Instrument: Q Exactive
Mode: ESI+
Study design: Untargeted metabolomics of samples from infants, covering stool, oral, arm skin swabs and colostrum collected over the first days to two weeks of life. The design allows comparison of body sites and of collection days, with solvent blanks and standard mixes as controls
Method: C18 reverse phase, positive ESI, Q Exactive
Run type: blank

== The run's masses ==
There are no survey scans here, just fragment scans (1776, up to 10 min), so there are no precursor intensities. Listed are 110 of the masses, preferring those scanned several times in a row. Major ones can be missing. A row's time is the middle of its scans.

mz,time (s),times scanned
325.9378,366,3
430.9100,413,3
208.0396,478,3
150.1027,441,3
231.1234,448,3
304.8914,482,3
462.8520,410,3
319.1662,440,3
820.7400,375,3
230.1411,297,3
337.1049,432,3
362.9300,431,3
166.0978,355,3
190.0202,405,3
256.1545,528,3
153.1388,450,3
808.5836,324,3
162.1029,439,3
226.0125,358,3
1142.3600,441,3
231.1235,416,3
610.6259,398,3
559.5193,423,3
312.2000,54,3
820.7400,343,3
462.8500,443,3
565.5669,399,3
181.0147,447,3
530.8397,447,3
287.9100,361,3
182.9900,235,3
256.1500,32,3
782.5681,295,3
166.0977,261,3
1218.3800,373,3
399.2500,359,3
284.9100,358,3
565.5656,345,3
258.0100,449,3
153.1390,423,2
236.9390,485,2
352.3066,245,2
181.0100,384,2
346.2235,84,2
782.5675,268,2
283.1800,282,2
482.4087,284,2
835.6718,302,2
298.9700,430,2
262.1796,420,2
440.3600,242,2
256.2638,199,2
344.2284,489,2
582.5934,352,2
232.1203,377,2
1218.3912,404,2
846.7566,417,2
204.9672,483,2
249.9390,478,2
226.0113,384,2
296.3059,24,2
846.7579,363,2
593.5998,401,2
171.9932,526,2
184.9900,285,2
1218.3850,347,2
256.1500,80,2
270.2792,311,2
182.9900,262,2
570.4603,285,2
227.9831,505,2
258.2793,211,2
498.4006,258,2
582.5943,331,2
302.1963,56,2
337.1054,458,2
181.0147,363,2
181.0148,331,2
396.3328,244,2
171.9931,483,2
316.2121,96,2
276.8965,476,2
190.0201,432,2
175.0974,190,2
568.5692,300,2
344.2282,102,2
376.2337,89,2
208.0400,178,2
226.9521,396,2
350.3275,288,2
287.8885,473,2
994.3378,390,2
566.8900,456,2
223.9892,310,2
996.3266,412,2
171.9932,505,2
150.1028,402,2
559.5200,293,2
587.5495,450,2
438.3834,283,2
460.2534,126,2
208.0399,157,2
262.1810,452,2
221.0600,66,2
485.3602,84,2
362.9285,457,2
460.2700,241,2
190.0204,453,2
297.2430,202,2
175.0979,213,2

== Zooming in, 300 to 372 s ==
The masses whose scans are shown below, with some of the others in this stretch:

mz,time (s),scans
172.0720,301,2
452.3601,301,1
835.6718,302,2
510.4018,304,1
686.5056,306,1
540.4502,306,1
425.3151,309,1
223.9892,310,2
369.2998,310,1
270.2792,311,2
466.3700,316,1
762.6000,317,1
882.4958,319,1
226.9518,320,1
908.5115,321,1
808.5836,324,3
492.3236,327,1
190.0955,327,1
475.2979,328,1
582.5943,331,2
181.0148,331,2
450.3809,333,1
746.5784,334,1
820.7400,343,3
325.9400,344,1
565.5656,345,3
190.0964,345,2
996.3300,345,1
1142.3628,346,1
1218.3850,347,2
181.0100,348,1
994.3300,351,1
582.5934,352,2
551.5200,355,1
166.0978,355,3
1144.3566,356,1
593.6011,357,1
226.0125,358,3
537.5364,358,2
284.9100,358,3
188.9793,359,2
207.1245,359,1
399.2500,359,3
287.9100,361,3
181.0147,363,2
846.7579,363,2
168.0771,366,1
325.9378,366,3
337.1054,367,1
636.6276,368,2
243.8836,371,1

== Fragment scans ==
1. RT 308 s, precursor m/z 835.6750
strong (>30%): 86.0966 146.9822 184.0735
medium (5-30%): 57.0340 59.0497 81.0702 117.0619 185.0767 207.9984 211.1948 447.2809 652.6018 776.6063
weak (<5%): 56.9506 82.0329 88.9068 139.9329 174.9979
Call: By mass alone: 86.0966 C5H12N+, 81.0702 C6H9+, 59.0497 C3H7O+, 57.0340 C3H5O+. No formula scored well. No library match.

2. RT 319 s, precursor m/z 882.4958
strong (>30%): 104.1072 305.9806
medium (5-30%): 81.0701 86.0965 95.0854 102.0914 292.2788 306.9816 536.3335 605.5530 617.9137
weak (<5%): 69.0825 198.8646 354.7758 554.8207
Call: By mass alone: 104.1072 C5H14NO+, 102.0914 C5H12NO+, 95.0854 C7H11+, 86.0965 C5H12N+, 81.0701 C6H9+. Possible markers: 104.1072 (choline). No formula scored well. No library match.

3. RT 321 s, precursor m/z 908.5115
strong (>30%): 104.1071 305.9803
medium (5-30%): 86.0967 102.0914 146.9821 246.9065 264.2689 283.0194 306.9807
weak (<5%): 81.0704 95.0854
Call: By mass alone: 104.1071 C5H14NO+, 102.0914 C5H12NO+, 86.0967 C5H12N+. Possible markers: 104.1071 (choline), 86.0967 (leucine or isoleucine immonium). No formula scored well. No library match.

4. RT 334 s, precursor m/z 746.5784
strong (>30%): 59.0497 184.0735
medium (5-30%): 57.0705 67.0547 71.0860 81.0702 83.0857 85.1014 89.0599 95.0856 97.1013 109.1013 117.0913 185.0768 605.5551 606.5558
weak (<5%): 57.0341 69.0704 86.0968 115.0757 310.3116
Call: By mass alone: 117.0913 C6H13O2+, 109.1013 C8H13+, 97.1013 C7H13+, 95.0856 C7H11+, 89.0599 C4H9O2+, 85.1014 C6H13+, 83.0857 C6H11+, 81.0702 C6H9+, 71.0860 C5H11+, 67.0547 C5H7+, 59.0497 C3H7O+, 57.0705 C4H9+. No formula scored well. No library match.

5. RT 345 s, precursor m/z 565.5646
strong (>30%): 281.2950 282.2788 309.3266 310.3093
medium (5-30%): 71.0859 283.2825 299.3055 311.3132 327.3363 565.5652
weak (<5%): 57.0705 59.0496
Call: [M+H]+ of C36H72N2O2; probably N-[2-(hexadecanoylamino)ethyl]octadecanamide, CCCCCCCCCCCCCCCCCC(=O)NCCNC(=O)CCCCCCCCCCCCCCC or a near isomer.
Peak formulas, by exact mass: 57.0705: C4H9+ | 59.0496: C3H7O+ | 71.0859: C5H11+ | 281.2950: C18H37N2+ | 282.2788: C18H36NO+ | 299.3055: C18H39N2O+ | 309.3266: C20H41N2+ | 327.3363: C20H43N2O+ | 565.5652: C36H73N2O2+ (precursor)

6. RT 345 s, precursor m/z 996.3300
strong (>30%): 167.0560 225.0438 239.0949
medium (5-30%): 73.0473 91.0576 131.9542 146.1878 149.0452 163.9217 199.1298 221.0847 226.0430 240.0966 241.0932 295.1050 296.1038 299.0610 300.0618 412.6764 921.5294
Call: Reads as siloxane background ion.

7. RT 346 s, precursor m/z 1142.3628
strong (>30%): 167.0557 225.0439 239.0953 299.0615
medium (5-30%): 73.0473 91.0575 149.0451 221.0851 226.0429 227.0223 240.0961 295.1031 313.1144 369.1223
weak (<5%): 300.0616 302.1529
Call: Reads as siloxane background ion.

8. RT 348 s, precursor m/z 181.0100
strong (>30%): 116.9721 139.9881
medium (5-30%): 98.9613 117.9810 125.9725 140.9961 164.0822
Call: Reads as inorganic or metal-containing ion. This scan alone may not settle the call.

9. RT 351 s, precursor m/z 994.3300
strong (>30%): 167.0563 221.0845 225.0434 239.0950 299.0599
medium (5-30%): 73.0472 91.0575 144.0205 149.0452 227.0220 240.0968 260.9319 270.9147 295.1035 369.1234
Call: Reads as siloxane background ion.

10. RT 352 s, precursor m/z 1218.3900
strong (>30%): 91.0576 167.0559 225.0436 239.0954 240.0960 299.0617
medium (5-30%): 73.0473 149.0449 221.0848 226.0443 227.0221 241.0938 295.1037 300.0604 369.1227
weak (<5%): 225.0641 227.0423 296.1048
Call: Reads as siloxane background ion.

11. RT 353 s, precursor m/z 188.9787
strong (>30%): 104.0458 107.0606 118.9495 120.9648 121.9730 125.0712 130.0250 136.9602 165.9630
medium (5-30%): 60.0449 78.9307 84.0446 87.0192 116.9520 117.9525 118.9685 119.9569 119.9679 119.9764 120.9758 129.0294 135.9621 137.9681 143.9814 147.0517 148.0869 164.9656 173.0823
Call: Reads as inorganic or metal-containing ion. This scan alone may not settle the call.

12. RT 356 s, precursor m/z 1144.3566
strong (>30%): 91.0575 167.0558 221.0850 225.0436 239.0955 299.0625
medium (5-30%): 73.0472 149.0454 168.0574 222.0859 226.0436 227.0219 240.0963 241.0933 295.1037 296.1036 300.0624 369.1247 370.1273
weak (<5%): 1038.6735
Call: Reads as siloxane background ion.

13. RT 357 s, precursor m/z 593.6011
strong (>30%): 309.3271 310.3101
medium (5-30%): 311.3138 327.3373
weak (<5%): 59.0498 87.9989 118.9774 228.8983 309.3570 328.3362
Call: [M+H]+ of C38H76N2O2; probably CCCCCCCCCCCCCCCCCC(=O)NCCNC(=O)CCCCCCCCCCCCCCCCC or a near isomer.
Peak formulas, by exact mass: 59.0498: C3H7O+ | 309.3271: C20H41N2+ | 310.3101: C20H40NO+ | 327.3373: C20H43N2O+

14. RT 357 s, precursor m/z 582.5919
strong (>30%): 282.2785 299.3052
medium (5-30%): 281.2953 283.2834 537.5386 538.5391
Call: Ion C36H76N3O2+, likely [M+NH4]+ of C36H72N2O2; structure open.
Peak formulas, by exact mass: 281.2953: C18H37N2+ | 282.2785: C18H36NO+ | 299.3052: C18H39N2O+ | 537.5386: C34H69N2O2+ loss of C2H7N
Chance of each structure for C36H72N2O2 [M+NH4]+: N-[2-(hexadecanoylamino)ethyl]octadecanamide, CCCCCCCCCCCCCCCCCC(=O)NCCNC(=O)CCCCCCCCCCCCCCC: 0.62 | something else: 0.38

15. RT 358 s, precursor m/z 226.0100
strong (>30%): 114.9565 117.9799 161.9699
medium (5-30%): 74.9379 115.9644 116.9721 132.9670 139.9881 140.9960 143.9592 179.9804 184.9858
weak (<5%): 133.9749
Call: Reads as inorganic or metal-containing ion.

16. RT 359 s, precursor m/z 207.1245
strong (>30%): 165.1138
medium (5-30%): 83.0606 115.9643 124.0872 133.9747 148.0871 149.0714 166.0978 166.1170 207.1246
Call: The ion is C10H15N4O+.
Peak formulas, by exact mass: 83.0606: C4H7N2+ | 124.0872: C6H10N3+ loss of C4H5NO | 148.0871: C8H10N3+ loss of C2H5NO | 149.0714: C8H9N2O+ loss of C2H6N2 | 165.1138: C8H13N4+ loss of C2H2O | 166.0978: C8H12N3O+ loss of C2H3N | 207.1246: C10H15N4O+ (precursor)

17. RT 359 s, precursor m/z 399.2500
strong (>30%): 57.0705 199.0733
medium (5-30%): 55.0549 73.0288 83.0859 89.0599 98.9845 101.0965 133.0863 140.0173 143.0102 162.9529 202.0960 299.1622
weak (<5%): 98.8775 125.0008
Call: C18H39O7P, seen as [M+H]+; assigned to Tri(butoxyethyl)phosphate, CCCCOCCOP(=O)(OCCOCCCC)OCCOCCCC.
Peak formulas, by exact mass: 55.0549: C4H7+ | 57.0705: C4H9+ (piece *CCCC) | 73.0288: C3H5O2+ | 83.0859: C6H11+ | 89.0599: C4H9O2+ | 98.9845: H4O4P+ | 101.0965: C6H13O+ (piece *CCOCCCC) | 125.0008: C2H6O4P+ | 133.0863: C6H13O3+ | 143.0102: C2H8O5P+ | 199.0733: C6H16O5P+ | 299.1622: C12H28O6P+ (piece *OP(=O)(OCCOCCCC)OCCOCCCC)
Chance of each structure for C18H39O7P [M+H]+: Tri(butoxyethyl)phosphate, CCCCOCCOP(=O)(OCCOCCCC)OCCOCCCC: 0.96 | something else: 0.04

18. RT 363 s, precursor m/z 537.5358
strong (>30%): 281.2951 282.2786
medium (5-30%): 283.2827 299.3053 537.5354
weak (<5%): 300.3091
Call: Tentatively N-[2-(hexadecanoylamino)ethyl]hexadecanamide, CCCCCCCCCCCCCCCC(=O)NCCNC(=O)CCCCCCCCCCCCCCC or a related isomer (C34H68N2O2, [M+H]+).
Peak formulas, by exact mass: 281.2951: C18H37N2+ | 282.2786: C18H36NO+ | 299.3053: C18H39N2O+ | 537.5354: C34H69N2O2+ (precursor)

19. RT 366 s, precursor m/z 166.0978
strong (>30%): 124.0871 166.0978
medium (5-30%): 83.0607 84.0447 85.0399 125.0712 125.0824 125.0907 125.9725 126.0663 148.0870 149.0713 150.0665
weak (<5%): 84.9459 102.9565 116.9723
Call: The ion is C8H12N3O+.
Peak formulas, by exact mass: 83.0607: C4H7N2+ loss of C4H5NO | 84.0447: C4H6NO+ loss of C4H6N2 | 85.0399: C3H5N2O+ loss of C5H7N | 124.0871: C6H10N3+ loss of C2H2O | 125.0712: C6H9N2O+ loss of C2H3N | 126.0663: C5H8N3O+ loss of C3H4 | 148.0870: C8H10N3+ loss of H2O | 149.0713: C8H9N2O+ loss of NH3 | 150.0665: C7H8N3O+ loss of CH4 | 166.0978: C8H12N3O+ (precursor)

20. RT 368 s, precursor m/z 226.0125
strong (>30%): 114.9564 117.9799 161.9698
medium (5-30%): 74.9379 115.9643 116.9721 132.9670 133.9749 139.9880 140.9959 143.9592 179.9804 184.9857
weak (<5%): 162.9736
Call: Reads as inorganic or metal-containing ion.

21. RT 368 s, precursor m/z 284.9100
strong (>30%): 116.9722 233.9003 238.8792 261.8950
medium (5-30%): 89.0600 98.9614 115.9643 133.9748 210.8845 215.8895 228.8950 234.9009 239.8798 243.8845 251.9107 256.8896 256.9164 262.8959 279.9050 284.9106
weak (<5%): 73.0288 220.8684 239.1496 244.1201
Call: Reads as inorganic or metal-containing ion.

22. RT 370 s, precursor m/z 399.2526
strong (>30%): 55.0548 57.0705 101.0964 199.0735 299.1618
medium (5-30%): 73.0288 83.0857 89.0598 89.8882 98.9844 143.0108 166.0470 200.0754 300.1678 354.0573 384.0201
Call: C18H39O7P, seen as [M+H]+; assigned to Tri(butoxyethyl)phosphate, CCCCOCCOP(=O)(OCCOCCCC)OCCOCCCC. Likely class: Organic phosphoric acids and derivatives.
Peak formulas, by exact mass: 55.0548: C4H7+ | 57.0705: C4H9+ (piece *CCCC) | 73.0288: C3H5O2+ | 83.0857: C6H11+ | 89.0598: C4H9O2+ | 98.9844: H4O4P+ | 101.0964: C6H13O+ (piece *CCOCCCC) | 143.0108: C2H8O5P+ | 199.0735: C6H16O5P+ | 299.1618: C12H28O6P+ (piece *OP(=O)(OCCOCCCC)OCCOCCCC)
Chance of each structure for C18H39O7P [M+H]+: Tri(butoxyethyl)phosphate, CCCCOCCOP(=O)(OCCOCCCC)OCCOCCCC: 0.95 | something else: 0.05

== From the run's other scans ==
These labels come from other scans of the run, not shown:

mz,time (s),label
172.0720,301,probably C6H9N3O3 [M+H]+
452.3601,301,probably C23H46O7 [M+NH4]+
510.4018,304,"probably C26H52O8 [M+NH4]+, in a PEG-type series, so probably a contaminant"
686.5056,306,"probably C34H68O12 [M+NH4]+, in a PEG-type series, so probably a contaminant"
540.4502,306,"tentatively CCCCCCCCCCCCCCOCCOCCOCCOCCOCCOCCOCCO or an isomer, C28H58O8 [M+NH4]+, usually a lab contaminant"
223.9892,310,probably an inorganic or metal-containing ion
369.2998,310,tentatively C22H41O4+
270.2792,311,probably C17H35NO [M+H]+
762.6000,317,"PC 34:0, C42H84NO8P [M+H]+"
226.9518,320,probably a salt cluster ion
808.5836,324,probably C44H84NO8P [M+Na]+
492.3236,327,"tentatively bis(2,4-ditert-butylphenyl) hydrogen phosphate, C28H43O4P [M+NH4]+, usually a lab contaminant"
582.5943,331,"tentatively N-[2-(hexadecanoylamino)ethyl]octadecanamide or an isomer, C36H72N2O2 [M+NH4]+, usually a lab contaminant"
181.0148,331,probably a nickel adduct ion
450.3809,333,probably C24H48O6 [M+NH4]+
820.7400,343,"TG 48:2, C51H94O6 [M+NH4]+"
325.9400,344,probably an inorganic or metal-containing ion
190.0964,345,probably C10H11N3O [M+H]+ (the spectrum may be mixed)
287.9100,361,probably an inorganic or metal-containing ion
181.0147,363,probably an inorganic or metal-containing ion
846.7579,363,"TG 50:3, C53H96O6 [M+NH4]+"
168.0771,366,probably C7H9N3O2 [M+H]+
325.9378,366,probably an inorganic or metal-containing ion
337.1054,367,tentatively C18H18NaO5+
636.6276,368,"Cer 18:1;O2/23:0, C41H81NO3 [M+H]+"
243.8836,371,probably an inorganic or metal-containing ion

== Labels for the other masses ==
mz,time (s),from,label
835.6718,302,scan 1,no label
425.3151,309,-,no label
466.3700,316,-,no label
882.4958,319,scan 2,no label
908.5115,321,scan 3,no label
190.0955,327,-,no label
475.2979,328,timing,"probably [M+H]+ of the molecule that gives 492.3236 (C28H43O4P), usually a lab contaminant"
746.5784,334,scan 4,no label
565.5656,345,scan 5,"likely N-[2-(hexadecanoylamino)ethyl]octadecanamide or an isomer, C36H72N2O2 [M+H]+, usually a lab contaminant"
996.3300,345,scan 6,probably a siloxane background ion
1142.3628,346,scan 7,probably a siloxane background ion
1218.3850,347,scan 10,probably a siloxane background ion
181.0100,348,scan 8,probably an inorganic or metal-containing ion
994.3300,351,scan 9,probably a siloxane background ion
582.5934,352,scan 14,probably C36H72N2O2 [M+NH4]+
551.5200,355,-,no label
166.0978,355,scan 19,C8H12N3O+
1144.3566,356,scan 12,probably a siloxane background ion
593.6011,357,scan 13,"likely CCCCCCCCCCCCCCCCCC(=O)NCCNC(=O)CCCCCCCCCCCCCCCCC or an isomer, C38H76N2O2 [M+H]+, usually a lab contaminant"
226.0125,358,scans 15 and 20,probably an inorganic or metal-containing ion
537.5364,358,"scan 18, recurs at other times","tentatively N-[2-(hexadecanoylamino)ethyl]hexadecanamide or an isomer, C34H68N2O2 [M+H]+, usually a lab contaminant (perhaps background, or a peak's tail)"
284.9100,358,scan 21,probably an inorganic or metal-containing ion
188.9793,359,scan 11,probably an inorganic or metal-containing ion
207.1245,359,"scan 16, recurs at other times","C10H15N4O+ (perhaps background, or a peak's tail)"
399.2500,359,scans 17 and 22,"Tri(butoxyethyl)phosphate, C18H39O7P [M+H]+, usually a lab contaminant"

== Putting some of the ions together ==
- At 327 s, 2 masses probably come from one molecule, tentatively bis(2,4-ditert-butylphenyl) hydrogen phosphate (C28H43O4P), usually a lab contaminant: 492.3236 [M+NH4]+ and 475.2979 [M+H]+.